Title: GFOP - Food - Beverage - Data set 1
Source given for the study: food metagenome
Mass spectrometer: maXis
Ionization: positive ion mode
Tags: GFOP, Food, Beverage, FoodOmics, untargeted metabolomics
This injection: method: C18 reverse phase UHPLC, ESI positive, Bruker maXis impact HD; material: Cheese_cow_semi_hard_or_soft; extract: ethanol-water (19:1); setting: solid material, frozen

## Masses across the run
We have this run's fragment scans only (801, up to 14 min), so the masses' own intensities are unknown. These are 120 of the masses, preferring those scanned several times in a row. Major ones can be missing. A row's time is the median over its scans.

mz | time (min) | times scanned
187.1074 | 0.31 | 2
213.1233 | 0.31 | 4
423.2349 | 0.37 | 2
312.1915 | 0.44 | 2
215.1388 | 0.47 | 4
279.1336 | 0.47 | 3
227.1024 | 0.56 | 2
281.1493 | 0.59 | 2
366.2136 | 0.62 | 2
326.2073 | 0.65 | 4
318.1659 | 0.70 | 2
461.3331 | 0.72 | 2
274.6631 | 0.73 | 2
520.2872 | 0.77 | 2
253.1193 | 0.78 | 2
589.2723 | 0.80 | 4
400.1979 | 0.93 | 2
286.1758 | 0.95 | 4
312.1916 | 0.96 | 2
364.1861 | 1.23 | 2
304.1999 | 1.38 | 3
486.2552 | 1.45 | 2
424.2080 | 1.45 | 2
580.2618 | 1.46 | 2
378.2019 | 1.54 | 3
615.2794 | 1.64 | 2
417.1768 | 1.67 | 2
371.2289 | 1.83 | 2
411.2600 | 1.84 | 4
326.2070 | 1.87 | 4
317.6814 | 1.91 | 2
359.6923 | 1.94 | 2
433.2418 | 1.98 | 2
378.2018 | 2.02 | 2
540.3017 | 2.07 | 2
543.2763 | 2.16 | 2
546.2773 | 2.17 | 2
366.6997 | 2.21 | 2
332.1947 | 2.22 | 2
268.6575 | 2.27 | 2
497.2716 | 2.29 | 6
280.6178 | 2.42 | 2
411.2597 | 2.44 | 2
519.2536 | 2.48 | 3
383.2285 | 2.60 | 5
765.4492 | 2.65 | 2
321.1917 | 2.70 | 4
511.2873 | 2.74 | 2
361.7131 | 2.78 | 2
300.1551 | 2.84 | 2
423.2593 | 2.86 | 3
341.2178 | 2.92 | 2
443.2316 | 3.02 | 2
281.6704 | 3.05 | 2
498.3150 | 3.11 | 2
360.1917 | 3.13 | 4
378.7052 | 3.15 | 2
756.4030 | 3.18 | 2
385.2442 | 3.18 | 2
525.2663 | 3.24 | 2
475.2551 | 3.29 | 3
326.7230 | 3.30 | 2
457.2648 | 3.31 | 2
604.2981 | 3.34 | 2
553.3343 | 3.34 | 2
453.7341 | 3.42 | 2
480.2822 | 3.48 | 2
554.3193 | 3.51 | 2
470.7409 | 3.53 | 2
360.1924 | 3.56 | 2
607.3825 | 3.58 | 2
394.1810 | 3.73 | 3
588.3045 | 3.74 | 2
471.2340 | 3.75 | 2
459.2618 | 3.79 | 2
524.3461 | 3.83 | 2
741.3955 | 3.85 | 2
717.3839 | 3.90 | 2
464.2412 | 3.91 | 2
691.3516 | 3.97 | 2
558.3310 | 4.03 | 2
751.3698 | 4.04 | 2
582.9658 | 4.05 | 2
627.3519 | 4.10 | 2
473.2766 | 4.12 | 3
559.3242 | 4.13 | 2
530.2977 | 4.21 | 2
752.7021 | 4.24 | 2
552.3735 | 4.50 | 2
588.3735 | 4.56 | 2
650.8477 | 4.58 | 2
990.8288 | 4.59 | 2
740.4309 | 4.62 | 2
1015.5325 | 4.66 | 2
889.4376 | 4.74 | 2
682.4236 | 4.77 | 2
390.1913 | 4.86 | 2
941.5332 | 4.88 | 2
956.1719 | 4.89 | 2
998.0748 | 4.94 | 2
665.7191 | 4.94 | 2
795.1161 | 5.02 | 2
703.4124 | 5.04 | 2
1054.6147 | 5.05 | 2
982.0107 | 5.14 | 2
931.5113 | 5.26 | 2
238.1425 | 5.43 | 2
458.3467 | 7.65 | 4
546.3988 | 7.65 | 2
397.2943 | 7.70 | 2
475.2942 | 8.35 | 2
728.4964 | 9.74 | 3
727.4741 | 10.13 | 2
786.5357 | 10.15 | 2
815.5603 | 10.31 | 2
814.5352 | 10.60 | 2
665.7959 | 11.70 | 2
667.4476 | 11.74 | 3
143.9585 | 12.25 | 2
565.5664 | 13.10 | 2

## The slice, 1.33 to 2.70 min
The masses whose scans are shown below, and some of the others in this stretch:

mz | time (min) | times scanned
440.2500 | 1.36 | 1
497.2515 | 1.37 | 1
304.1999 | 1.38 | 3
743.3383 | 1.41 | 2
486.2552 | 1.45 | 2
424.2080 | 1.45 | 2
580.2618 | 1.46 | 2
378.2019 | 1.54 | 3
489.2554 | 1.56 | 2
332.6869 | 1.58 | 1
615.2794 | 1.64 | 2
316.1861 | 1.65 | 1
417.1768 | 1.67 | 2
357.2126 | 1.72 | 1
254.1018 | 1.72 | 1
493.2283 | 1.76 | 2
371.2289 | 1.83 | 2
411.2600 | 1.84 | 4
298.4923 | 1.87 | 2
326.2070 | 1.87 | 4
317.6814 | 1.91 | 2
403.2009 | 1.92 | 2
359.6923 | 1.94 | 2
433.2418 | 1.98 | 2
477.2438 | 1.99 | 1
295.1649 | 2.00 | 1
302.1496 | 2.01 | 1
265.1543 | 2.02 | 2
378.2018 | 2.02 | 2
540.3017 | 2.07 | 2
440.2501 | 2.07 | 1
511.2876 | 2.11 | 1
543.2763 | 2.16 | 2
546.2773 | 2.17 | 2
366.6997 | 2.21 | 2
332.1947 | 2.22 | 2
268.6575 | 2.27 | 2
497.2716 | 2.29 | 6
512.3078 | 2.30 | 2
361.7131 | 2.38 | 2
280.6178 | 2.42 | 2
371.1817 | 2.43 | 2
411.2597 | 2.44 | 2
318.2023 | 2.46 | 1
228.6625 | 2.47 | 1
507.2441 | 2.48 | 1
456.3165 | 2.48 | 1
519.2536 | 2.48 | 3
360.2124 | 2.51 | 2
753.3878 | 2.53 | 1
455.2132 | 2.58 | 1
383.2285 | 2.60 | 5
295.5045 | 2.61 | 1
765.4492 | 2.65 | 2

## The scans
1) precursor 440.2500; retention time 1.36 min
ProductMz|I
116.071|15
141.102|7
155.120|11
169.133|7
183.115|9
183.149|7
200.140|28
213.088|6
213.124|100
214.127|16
Likely formula C20H33N5O6 ([M+H]+, ion C20H34N5O6+). Confidence 0.81. Class: Polypeptides.
Ranked candidates for C20H33N5O6 [M+H]+: CCC(C)C(NC(=O)C(N)CC(N)=O)C(=O)N1CCCC1C(=O)N1CCCC1C(=O)O (in silico) 0.13; something else 0.87
Annotated peaks: 141.102 C7H13N2O+; 169.133 C9H17N2O+; 183.149 C10H19N2O+; 200.140 C9H18N3O2+; 213.124 C10H17N2O3+

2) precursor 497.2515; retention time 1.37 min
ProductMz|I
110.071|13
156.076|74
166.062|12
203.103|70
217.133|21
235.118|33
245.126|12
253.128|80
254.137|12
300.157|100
By mass alone: 156.076 C6H10N3O2+, 110.071 C5H8N3+.

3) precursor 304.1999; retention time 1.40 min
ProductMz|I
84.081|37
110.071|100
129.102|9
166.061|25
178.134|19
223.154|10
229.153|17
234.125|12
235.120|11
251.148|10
By mass alone: 129.102 C6H13N2O+, 110.071 C5H8N3+, 84.081 C5H10N+. Often a marker: 110.071 (histidine immonium), 84.081 (lysine or pipecolate immonium); isomers are possible.

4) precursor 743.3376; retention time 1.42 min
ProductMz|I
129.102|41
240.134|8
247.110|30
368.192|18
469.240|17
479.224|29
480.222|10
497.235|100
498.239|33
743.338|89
Likely formula C31H50N8O11S ([M+H]+, ion C31H51N8O11S+). Confidence 0.87.
Ranked candidates for C31H50N8O11S [M+H]+: CSCCC(NC(=O)C1CCCN1C(=O)C(CCC(=O)O)NC(=O)C(CCCCN)NC(=O)C(CCC(N)=O)NC(=O)C1CCC(=O)N1)C(=O)O (in silico) 0.17; something else 0.83
Annotated peaks: 129.102 C6H13N2O+; 240.134 C11H18N3O3+; 743.338 C31H51N8O11S+ (precursor)

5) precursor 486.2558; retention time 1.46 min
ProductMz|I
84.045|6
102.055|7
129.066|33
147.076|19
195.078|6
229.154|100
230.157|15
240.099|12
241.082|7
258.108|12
Ion formula C21H36N5O8+; adduct and structure open. Confidence 0.97.
Annotated peaks: 84.045 C4H6NO+; 102.055 C4H8NO2+; 129.066 C5H9N2O2+; 147.076 C5H11N2O3+; 229.154 C11H21N2O3+; 240.099 C12H16O5+•; 241.082 C10H13N2O5+; 258.108 C10H16N3O5+

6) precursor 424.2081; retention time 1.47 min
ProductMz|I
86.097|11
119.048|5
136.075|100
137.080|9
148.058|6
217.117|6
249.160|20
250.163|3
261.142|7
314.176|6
Likely formula C20H29N3O7 ([M+H]+, ion C20H30N3O7+). Confidence 0.99.
Ranked candidates for C20H29N3O7 [M+H]+: Tyr-Leu-Glu, CC(C)CC(NC(=O)C(N)Cc1ccc(O)cc1)C(=O)NC(CCC(=O)O)C(=O)O 0.49; Tyr-Ile-Glu, CCC(C)C(NC(=O)C(N)Cc1ccc(O)cc1)C(=O)NC(CCC(=O)O)C(=O)O 0.05; something else 0.46
Annotated peaks: 86.097 C5H12N+; 136.075 C8H10NO+; 249.160 C14H21N2O2+; 314.176 C19H24NO3+

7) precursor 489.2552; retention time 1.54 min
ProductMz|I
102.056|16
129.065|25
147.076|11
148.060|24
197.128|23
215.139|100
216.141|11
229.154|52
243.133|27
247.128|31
Ion formula C21H37N4O9+; adduct and structure open. Confidence 0.96. Class: Polypeptides.
Annotated peaks: 102.056 C4H8NO2+; 129.065 C5H9N2O2+; 147.076 C5H11N2O3+; 148.060 C5H10NO4+; 197.128 C10H17N2O2+; 215.139 C10H19N2O3+; 229.154 C11H21N2O3+; 247.128 C10H19N2O5+

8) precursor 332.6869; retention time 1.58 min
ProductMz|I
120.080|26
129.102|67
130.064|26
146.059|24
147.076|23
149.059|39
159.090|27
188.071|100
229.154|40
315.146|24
No annotation.

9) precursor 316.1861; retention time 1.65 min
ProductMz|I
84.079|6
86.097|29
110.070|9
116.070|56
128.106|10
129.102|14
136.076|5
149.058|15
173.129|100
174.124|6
Likely formula C14H25N3O5 ([M+H]+, ion C14H26N3O5+). Confidence 0.95.
Ranked candidates for C14H25N3O5 [M+H]+: Ser-Ile-Pro, CCC(C)C(NC(=O)C(N)CO)C(=O)N1CCCC1C(=O)O 0.22; Ser-Leu-Pro, CC(C)CC(NC(=O)C(N)CO)C(=O)N1CCCC1C(=O)O 0.17; something else 0.61
Annotated peaks: 86.097 C5H12N+; 110.070 C5H8N3+; 116.070 C5H10NO2+; 128.106 C7H14NO+; 129.102 C6H13N2O+; 136.076 C8H10NO+; 149.058 C7H7N3O+•; 173.129 C8H17N2O2+; 174.124 C7H16N3O2+

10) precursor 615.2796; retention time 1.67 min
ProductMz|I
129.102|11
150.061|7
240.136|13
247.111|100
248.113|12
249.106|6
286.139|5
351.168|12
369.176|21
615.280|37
Likely formula C26H42N6O9S ([M+H]+, ion C26H43N6O9S+). Confidence 0.94.
Ranked candidates for C26H42N6O9S [M+H]+: CSCCC(NC(=O)C1CCCN1C(=O)C(CCC(=O)O)NC(=O)C(CCCCN)NC(=O)C1CCC(=O)N1)C(=O)O (in silico) 0.23; something else 0.77
Annotated peaks: 129.102 C6H13N2O+; 249.106 C13H17N2OS+; 286.139 C12H20N3O5+; 369.176 C16H25N4O6+; 615.280 C26H43N6O9S+ (precursor)

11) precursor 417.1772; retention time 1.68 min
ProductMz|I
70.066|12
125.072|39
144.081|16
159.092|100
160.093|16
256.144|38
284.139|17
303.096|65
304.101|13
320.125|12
[M+H]+ of C20H24N4O6; probably O=C(O)CC(NC(=O)C(Cc1c[nH]c2ccccc12)NC(=O)C1CCCN1)C(=O)O or a near isomer. Confidence 0.75.
Annotated peaks: 70.066 C4H8N+; 144.081 C10H10N+; 159.092 C10H11N2+; 256.144 C15H18N3O+; 284.139 C16H18N3O2+; 303.096 C15H15N2O5+

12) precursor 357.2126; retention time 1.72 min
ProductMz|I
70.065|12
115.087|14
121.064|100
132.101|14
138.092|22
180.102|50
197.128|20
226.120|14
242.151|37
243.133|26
Ion formula C16H29N4O5+; adduct and structure open. This ion alone may not settle the call. Confidence 0.96.
Annotated peaks: 70.065 C4H8N+; 121.064 C8H9O+; 132.101 C6H14NO2+; 180.102 C10H14NO2+; 197.128 C10H17N2O2+; 243.133 C11H19N2O4+

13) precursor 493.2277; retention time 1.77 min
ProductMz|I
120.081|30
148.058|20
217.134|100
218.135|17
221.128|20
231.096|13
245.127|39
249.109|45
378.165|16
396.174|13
Likely formula C23H32N4O8 ([M+H]+, ion C23H33N4O8+). Confidence 1.00. Class: Polypeptides.
Ranked candidates for C23H32N4O8 [M+H]+: CC(O)C(NC(=O)C(Cc1ccccc1)NC(=O)C1CCCN1)C(=O)NC(CCC(=O)O)C(=O)O (in silico) 0.20; something else 0.80
Annotated peaks: 217.134 C13H17N2O+; 221.128 C12H17N2O2+; 245.127 C14H17N2O2+; 378.165 C18H24N3O6+

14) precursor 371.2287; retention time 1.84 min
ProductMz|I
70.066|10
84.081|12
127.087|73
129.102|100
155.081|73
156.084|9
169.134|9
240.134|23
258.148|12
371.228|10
Ion formula C17H31N4O5+; adduct and structure open. This scan alone may not settle the call. Confidence 0.96.
Ranked candidates: Glu-Lys-Leu, CC(C)CC(NC(=O)C(CCCCN)NC(=O)C(N)CCC(=O)O)C(=O)O as [M+H-H2O]+ 0.05; CC(C)CC(NC(=O)C(CCCCN)NC(=O)C1CCC(=O)N1)C(=O)O as [M+H]+ (in silico) 0.04; Glu-Lys-Ile, CCC(C)C(NC(=O)C(CCCCN)NC(=O)C(N)CCC(=O)O)C(=O)O as [M+H-H2O]+ 0.04; something else 0.87
Annotated peaks: 70.066 C4H8N+; 84.081 C5H10N+; 127.087 C6H11N2O+; 129.102 C6H13N2O+; 155.081 C7H11N2O2+; 169.134 C9H17N2O+; 240.134 C11H18N3O3+; 258.148 C16H20NO2+; 371.228 C17H31N4O5+ (precursor)

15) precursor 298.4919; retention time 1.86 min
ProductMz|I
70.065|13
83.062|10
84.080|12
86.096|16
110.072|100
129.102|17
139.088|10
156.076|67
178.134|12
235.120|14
By mass alone: 86.096 C5H12N+, 84.080 C5H10N+, 70.065 C4H8N+. Often a marker: 86.096 (leucine or isoleucine immonium); isomers are possible.

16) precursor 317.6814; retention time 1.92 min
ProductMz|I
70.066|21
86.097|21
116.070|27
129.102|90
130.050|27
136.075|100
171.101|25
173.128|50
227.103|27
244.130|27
By mass alone: 116.070 C5H10NO2+.

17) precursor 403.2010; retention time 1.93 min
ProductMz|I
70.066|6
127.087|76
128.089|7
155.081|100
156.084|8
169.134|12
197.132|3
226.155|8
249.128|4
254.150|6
Likely formula C17H30N4O5S ([M+H]+, ion C17H31N4O5S+). Confidence 0.99.
Ranked candidates for C17H30N4O5S [M+H]+: CSCCC(NC(=O)C(NC(=O)C1CCCN1C(=O)CN)C(C)C)C(=O)O (in silico) 0.20; something else 0.80
Annotated peaks: 70.066 C4H8N+; 127.087 C6H11N2O+; 155.081 C7H11N2O2+; 169.134 C9H17N2O+; 226.155 C11H20N3O2+; 254.150 C12H20N3O3+

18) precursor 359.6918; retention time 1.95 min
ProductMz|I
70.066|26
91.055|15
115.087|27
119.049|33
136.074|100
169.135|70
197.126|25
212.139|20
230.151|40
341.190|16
By mass alone: 115.087 C5H11N2O+, 70.066 C4H8N+. Often a marker: 70.066 (proline immonium); isomers are possible.

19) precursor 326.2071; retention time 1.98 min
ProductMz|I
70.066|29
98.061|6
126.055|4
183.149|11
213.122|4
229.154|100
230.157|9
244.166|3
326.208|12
Likely formula C16H27N3O4 ([M+H]+, ion C16H28N3O4+). Confidence 0.99. Class: Polypeptides.
Ranked candidates for C16H27N3O4 [M+H]+: Pro-Pro-Ile, CCC(C)C(NC(=O)C1CCCN1C(=O)C1CCCN1)C(=O)O 0.25; Pro-Pro-Leu, CC(C)CC(NC(=O)C1CCCN1C(=O)C1CCCN1)C(=O)O 0.03; something else 0.72
Annotated peaks: 183.149 C10H19N2O+; 229.154 C11H21N2O3+; 326.208 C16H28N3O4+ (precursor)

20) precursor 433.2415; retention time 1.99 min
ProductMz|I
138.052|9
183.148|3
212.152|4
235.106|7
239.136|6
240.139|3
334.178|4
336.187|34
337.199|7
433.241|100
Ion formula C20H34N4NaO5+; adduct and structure open. Confidence 0.98.
Annotated peaks: 138.052 C5H9NNaO2+; 235.106 C10H16N2NaO3+; 433.241 C20H34N4NaO5+ (precursor)

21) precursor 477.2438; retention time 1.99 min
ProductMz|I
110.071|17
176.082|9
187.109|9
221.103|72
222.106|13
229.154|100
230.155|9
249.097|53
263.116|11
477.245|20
By mass alone: 110.071 C5H8N3+. Often a marker: 110.071 (histidine immonium); isomers are possible. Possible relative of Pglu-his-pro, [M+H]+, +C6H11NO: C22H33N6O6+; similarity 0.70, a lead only.

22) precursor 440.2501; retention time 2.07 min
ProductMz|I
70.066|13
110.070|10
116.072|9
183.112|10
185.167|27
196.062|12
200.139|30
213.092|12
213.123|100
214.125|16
Likely formula C20H33N5O6 ([M+H]+, ion C20H34N5O6+). Confidence 0.78.
Ranked candidates for C20H33N5O6 [M+H]+: CCC(C)C(NC(=O)C(N)CC(N)=O)C(=O)N1CCCC1C(=O)N1CCCC1C(=O)O (in silico) 0.13; something else 0.87
Annotated peaks: 110.070 C5H8N3+; 196.062 C10H6N5+; 200.139 C9H18N3O2+; 213.092 C14H13O2+; 213.123 C10H17N2O3+

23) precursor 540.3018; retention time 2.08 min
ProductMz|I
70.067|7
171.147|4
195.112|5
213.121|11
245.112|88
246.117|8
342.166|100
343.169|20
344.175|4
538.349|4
Likely formula C25H41N5O8 ([M+H]+, ion C25H42N5O8+). Confidence 0.99.
Ranked candidates for C25H41N5O8 [M+H]+: CC(C)C(N)C(=O)NC(C(=O)N1CCCC1C(=O)N1CCCC1C(=O)NC(CCC(=O)O)C(=O)O)C(C)C (in silico) 0.14; something else 0.86
Annotated peaks: 195.112 C10H15N2O2+; 213.121 C8H15N5O2+•; 245.112 C10H17N2O5+; 342.166 C15H24N3O6+

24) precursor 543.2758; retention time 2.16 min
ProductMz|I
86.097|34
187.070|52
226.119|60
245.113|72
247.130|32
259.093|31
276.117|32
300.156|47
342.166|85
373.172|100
Likely formula C23H38N6O9 ([M+H]+, ion C23H39N6O9+). Confidence 0.91.
Annotated peaks: 86.097 C5H12N+; 187.070 C7H11N2O4+; 226.119 C10H16N3O3+; 247.130 C11H15N6O+; 259.093 C11H11N6O2+; 276.117 C8H16N6O5+•; 300.156 C15H24O6+•; 342.166 C15H24N3O6+

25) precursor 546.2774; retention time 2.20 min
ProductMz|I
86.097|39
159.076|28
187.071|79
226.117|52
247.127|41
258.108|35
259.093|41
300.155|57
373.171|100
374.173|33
Likely formula C23H39N5O10 ([M+H]+, ion C23H40N5O10+). Confidence 0.93.
Annotated peaks: 86.097 C5H12N+; 159.076 C6H11N2O3+; 187.071 C7H11N2O4+; 258.108 C10H16N3O5+; 259.093 C10H15N2O6+; 300.155 C13H22N3O5+; 373.171 C15H25N4O7+

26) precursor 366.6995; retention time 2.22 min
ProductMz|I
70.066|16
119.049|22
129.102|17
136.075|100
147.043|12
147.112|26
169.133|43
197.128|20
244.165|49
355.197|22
By mass alone: 147.112 C6H15N2O2+, 136.075 C8H10NO+, 129.102 C6H13N2O+. Often a marker: 136.075 (tyrosine immonium); isomers are possible.

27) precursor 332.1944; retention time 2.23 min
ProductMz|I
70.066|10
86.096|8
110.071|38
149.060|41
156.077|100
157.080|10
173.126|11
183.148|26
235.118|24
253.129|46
By mass alone: 156.077 C6H10N3O2+, 110.071 C5H8N3+, 86.096 C5H12N+. Often a marker: 110.071 (histidine immonium); isomers are possible.

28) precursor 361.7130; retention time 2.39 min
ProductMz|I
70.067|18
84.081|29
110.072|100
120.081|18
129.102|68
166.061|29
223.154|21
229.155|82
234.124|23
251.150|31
By mass alone: 129.102 C6H13N2O+, 84.081 C5H10N+. Often a marker: 84.081 (lysine or pipecolate immonium); isomers are possible.

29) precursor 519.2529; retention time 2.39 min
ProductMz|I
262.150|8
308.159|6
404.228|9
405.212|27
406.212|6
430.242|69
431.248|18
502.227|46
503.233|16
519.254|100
Likely formula C22H36N6O7 ([M+Na]+, ion C22H36N6NaO7+). Confidence 0.95. Class: Polypeptides.
Ranked candidates for C22H36N6O7 [M+Na]+: CCC(C)C(NC(=O)C1CCCN1C(=O)CN)C(=O)N1CCCC1C(=O)NC(CC(N)=O)C(=O)O 0.08; CC(C)CC(NC(=O)C1CCCN1C(=O)CN)C(=O)N1CCCC1C(=O)NC(CC(N)=O)C(=O)O (in silico) 0.03; something else 0.89
Annotated peaks: 404.228 C20H30N5O4+; 430.242 C20H33N5NaO4+; 502.227 C22H33N5NaO7+; 519.254 C22H36N6NaO7+ (precursor)

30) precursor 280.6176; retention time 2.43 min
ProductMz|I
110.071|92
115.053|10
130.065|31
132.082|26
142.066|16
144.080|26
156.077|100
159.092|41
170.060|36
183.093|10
Unassigned.

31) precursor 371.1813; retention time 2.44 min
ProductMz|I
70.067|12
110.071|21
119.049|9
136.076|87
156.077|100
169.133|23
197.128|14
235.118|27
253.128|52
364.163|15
By mass alone: 169.133 C9H17N2O+, 156.077 C6H10N3O2+, 136.076 C8H10NO+, 110.071 C5H8N3+. Often a marker: 136.076 (tyrosine immonium), 110.071 (histidine immonium); isomers are possible.

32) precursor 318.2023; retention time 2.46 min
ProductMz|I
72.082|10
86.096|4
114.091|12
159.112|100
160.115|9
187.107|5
Likely formula C14H27N3O5 ([M+H]+, ion C14H28N3O5+). Confidence 0.99.
Ranked candidates for C14H27N3O5 [M+H]+: Ser-Val-Leu, CC(C)CC(NC(=O)C(NC(=O)C(N)CO)C(C)C)C(=O)O 0.15; Ser-Val-Ile, CCC(C)C(NC(=O)C(NC(=O)C(N)CO)C(C)C)C(=O)O 0.12; something else 0.73
Annotated peaks: 72.082 C4H10N+; 86.096 C5H12N+; 114.091 C6H12NO+; 159.112 C7H15N2O2+; 187.107 C8H15N2O3+

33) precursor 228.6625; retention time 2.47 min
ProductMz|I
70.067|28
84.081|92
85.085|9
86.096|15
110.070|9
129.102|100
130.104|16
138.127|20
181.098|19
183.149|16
Not annotated.

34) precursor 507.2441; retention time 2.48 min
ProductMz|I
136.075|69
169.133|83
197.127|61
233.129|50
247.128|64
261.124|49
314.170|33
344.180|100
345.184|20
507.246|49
Likely formula C24H34N4O8 ([M+H]+, ion C24H35N4O8+). Confidence 0.95.
Ranked candidates for C24H34N4O8 [M+H]+: CC(C)C(NC(=O)C1CCCN1C(=O)C(N)Cc1ccc(O)cc1)C(=O)NC(CCC(=O)O)C(=O)O (in silico) 0.16; something else 0.84
Annotated peaks: 136.075 C8H10NO+; 169.133 C9H17N2O+; 233.129 C13H17N2O2+; 247.128 C10H19N2O5+; 261.124 C14H17N2O3+; 314.170 C14H24N3O5+; 344.180 C15H26N3O6+; 507.246 C24H35N4O8+ (precursor)

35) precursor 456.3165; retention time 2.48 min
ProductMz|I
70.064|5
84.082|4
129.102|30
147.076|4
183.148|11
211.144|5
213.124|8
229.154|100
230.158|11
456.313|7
Likely formula C22H41N5O5 ([M+H]+, ion C22H42N5O5+). Confidence 0.95.
Ranked candidates for C22H41N5O5 [M+H]+: CC(C)CC(NC(=O)C1CCCN1C(=O)C(NC(=O)C(N)CCCCN)C(C)C)C(=O)O (in silico) 0.07; CCC(C)C(NC(=O)C1CCCN1C(=O)C(NC(=O)C(N)CCCCN)C(C)C)C(=O)O (in silico) 0.05; something else 0.88
Annotated peaks: 70.064 C4H8N+; 129.102 C6H13N2O+; 211.144 C11H19N2O2+; 229.154 C11H21N2O3+; 456.313 C22H42N5O5+ (precursor)

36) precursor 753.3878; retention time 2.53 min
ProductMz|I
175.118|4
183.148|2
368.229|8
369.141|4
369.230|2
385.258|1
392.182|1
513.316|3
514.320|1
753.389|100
C41H50FN8O5+ fits the precursor's mass; [M+H]+ of C41H49FN8O5. Structure not assigned.
Annotated peaks: 385.258 C22H33N4O2+; 753.389 C41H50FN8O5+ (precursor)

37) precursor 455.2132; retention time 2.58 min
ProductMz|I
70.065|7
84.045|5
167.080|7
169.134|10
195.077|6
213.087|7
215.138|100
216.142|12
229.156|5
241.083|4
Ion formula C20H31N4O8+; adduct and structure open. Confidence 0.96.
Annotated peaks: 70.065 C4H8N+; 84.045 C4H6NO+; 169.134 C9H17N2O+; 195.077 C9H11N2O3+; 213.087 C9H13N2O4+; 215.138 C10H19N2O3+; 241.083 C10H13N2O5+

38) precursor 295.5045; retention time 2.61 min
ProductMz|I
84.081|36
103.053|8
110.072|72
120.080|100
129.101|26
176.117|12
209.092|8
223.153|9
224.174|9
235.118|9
By mass alone: 84.081 C5H10N+. Often a marker: 84.081 (lysine or pipecolate immonium); isomers are possible.

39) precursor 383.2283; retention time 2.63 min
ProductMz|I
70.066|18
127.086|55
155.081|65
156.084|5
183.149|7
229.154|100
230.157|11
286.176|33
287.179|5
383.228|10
Likely formula C18H30N4O5 ([M+H]+, ion C18H31N4O5+). Confidence 0.99. Class: Polypeptides.
Ranked candidates for C18H30N4O5 [M+H]+: CCC(C)C(NC(=O)C1CCCN1C(=O)CNC(=O)C1CCCN1)C(=O)O (in silico) 0.09; CC(C)CC(NC(=O)C1CCCN1C(=O)CNC(=O)C1CCCN1)C(=O)O (in silico) 0.05; something else 0.86
Annotated peaks: 127.086 C6H11N2O+; 155.081 C7H11N2O2+; 183.149 C10H19N2O+; 229.154 C11H21N2O3+; 286.176 C13H24N3O4+; 383.228 C18H31N4O5+ (precursor)

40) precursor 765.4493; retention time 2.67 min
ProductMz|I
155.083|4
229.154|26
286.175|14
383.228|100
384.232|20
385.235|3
Elutes with scan 39, and the two masses fit one molecule, C18H30N4O5, as [M+H]+ there and [2M+H]+ here. So this ion is probably C36H61N8O10+.
Annotated peaks: 229.154 C11H21N2O3+; 286.175 C13H24N3O4+

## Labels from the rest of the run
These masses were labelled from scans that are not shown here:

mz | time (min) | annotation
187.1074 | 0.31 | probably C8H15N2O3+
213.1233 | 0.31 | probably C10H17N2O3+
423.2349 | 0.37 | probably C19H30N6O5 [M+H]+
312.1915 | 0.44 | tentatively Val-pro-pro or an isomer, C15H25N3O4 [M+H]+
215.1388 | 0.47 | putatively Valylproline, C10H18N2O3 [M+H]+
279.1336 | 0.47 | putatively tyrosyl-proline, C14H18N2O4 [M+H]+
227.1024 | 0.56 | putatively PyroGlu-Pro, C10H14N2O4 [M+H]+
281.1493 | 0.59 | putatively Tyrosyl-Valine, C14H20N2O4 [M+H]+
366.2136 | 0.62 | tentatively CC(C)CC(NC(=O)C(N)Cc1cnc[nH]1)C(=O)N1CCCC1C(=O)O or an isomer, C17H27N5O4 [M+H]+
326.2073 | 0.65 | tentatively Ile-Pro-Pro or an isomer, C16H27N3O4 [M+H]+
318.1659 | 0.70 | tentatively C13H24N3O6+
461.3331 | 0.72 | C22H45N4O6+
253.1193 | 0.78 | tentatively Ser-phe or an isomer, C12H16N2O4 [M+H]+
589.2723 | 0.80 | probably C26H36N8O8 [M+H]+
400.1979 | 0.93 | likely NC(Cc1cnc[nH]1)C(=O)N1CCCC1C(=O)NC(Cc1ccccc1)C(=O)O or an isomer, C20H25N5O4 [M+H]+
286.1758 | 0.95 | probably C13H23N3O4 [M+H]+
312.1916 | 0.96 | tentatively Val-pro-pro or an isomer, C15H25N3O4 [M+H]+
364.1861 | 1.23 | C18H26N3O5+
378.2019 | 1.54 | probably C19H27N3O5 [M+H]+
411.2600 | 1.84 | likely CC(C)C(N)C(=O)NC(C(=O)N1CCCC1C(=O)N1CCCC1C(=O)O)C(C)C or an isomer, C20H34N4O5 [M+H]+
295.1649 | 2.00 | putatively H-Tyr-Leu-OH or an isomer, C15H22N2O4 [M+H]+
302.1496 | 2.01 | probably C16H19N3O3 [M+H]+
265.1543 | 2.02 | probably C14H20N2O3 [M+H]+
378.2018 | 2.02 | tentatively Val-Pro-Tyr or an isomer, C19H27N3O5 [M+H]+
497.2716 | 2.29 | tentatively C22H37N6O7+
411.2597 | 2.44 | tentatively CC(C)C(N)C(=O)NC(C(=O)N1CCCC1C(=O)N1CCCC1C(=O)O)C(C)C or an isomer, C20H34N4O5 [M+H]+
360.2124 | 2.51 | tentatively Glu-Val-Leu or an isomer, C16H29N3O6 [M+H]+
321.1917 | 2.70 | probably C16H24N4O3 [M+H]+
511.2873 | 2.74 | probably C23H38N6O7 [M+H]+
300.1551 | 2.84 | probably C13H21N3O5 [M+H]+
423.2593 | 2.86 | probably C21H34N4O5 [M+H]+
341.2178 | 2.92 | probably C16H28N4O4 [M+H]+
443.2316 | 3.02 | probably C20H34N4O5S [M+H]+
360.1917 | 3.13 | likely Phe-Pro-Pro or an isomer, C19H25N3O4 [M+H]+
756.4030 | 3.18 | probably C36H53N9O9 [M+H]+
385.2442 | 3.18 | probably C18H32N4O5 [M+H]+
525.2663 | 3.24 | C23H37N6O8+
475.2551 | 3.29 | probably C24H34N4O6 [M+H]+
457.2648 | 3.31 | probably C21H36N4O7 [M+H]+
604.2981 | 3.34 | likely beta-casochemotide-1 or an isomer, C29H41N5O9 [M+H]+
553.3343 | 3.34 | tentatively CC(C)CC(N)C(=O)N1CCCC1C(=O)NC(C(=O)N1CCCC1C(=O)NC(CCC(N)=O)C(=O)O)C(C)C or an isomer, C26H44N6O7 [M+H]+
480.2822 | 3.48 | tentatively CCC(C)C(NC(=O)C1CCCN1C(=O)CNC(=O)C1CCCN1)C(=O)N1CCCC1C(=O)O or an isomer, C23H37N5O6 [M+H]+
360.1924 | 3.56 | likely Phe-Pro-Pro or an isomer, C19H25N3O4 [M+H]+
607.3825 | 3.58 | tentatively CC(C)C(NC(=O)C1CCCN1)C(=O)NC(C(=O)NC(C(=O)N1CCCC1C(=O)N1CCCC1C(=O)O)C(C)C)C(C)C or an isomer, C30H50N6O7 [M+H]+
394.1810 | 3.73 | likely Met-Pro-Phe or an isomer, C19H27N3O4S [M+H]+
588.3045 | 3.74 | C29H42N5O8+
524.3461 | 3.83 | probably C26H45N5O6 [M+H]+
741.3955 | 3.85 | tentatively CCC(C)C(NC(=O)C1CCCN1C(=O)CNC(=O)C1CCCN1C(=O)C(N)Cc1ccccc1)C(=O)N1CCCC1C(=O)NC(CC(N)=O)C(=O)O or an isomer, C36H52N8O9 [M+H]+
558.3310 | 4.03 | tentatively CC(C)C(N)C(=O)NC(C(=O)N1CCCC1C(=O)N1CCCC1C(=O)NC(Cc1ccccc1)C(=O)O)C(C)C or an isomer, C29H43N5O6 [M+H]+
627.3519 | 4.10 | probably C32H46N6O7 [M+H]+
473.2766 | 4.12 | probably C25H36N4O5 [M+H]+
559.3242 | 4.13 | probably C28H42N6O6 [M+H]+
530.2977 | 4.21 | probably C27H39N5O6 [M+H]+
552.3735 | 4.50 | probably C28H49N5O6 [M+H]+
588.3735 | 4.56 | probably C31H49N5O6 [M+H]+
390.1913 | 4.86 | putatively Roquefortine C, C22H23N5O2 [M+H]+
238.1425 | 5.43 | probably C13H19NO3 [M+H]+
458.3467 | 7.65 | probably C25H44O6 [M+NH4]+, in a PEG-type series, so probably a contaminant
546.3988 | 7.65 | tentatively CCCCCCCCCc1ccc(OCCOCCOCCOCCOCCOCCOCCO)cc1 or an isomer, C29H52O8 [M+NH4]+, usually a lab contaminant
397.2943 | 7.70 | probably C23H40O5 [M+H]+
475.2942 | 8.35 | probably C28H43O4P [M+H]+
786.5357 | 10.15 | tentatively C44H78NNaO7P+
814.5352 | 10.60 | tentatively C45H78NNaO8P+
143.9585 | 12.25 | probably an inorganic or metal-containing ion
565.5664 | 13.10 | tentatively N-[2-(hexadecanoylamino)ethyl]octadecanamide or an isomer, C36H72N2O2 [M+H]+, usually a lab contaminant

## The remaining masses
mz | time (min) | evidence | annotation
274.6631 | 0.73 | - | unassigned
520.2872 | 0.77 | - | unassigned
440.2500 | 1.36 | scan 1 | probably C20H33N5O6 [M+H]+
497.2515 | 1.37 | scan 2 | unassigned
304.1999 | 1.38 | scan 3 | unassigned
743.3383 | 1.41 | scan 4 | probably C31H50N8O11S [M+H]+
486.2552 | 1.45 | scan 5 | C21H36N5O8+
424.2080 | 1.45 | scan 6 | probably C20H29N3O7 [M+H]+
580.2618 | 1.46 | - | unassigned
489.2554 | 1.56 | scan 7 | C21H37N4O9+
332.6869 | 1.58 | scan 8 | unassigned
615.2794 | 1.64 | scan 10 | probably C26H42N6O9S [M+H]+
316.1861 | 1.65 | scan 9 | probably C14H25N3O5 [M+H]+
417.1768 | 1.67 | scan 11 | likely O=C(O)CC(NC(=O)C(Cc1c[nH]c2ccccc12)NC(=O)C1CCCN1)C(=O)O or an isomer, C20H24N4O6 [M+H]+
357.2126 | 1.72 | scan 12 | probably C16H29N4O5+
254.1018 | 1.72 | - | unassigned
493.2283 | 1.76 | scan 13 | probably C23H32N4O8 [M+H]+
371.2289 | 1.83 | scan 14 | probably C17H31N4O5+
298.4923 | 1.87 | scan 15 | unassigned
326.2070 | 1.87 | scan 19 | probably C16H27N3O4 [M+H]+
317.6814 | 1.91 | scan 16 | unassigned
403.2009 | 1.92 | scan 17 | probably C17H30N4O5S [M+H]+
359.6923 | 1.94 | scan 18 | unassigned
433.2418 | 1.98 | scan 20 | C20H34N4NaO5+
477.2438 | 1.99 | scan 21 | unassigned
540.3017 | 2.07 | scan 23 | probably C25H41N5O8 [M+H]+
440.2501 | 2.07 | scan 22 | probably C20H33N5O6 [M+H]+
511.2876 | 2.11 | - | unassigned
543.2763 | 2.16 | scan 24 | probably C23H38N6O9 [M+H]+
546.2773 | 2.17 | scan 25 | probably C23H39N5O10 [M+H]+
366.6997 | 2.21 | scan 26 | unassigned
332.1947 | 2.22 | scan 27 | unassigned
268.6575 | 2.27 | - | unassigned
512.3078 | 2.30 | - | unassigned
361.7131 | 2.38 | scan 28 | unassigned
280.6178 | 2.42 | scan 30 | unassigned
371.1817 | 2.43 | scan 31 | unassigned
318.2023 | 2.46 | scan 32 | probably C14H27N3O5 [M+H]+
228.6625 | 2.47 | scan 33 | unassigned
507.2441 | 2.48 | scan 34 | probably C24H34N4O8 [M+H]+
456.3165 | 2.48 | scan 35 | probably C22H41N5O5 [M+H]+
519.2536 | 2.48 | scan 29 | probably C22H36N6O7 [M+Na]+
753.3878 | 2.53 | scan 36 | probably C41H49FN8O5 [M+H]+
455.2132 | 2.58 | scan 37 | C20H31N4O8+
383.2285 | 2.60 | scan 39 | probably C18H30N4O5 [M+H]+
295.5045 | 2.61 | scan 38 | unassigned
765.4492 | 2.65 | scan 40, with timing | probably [2M+H]+ of the molecule that gives 383.2285 (C18H30N4O5)
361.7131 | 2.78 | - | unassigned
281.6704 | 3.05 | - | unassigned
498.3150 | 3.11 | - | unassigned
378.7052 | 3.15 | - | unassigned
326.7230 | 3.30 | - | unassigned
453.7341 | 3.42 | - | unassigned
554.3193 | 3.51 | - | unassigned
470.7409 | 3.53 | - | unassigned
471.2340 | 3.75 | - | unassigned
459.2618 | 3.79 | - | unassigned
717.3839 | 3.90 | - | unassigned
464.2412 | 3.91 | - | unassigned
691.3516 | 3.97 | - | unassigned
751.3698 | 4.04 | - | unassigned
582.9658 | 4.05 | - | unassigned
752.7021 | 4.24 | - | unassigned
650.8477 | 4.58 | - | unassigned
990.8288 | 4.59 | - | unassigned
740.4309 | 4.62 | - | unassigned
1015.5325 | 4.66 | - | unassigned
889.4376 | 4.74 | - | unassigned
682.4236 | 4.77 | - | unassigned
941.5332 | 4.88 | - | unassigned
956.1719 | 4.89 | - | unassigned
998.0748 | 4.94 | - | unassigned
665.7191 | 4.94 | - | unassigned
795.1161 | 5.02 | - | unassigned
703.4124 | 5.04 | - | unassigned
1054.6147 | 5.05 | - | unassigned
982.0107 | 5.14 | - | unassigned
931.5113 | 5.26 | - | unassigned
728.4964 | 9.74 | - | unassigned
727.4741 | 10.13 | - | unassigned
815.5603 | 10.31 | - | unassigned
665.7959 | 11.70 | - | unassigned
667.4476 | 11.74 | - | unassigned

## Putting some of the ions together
- At 2.60 min, 2 masses probably come from one molecule, C18H30N4O5: 383.2285 [M+H]+ and 765.4492 [2M+H]+.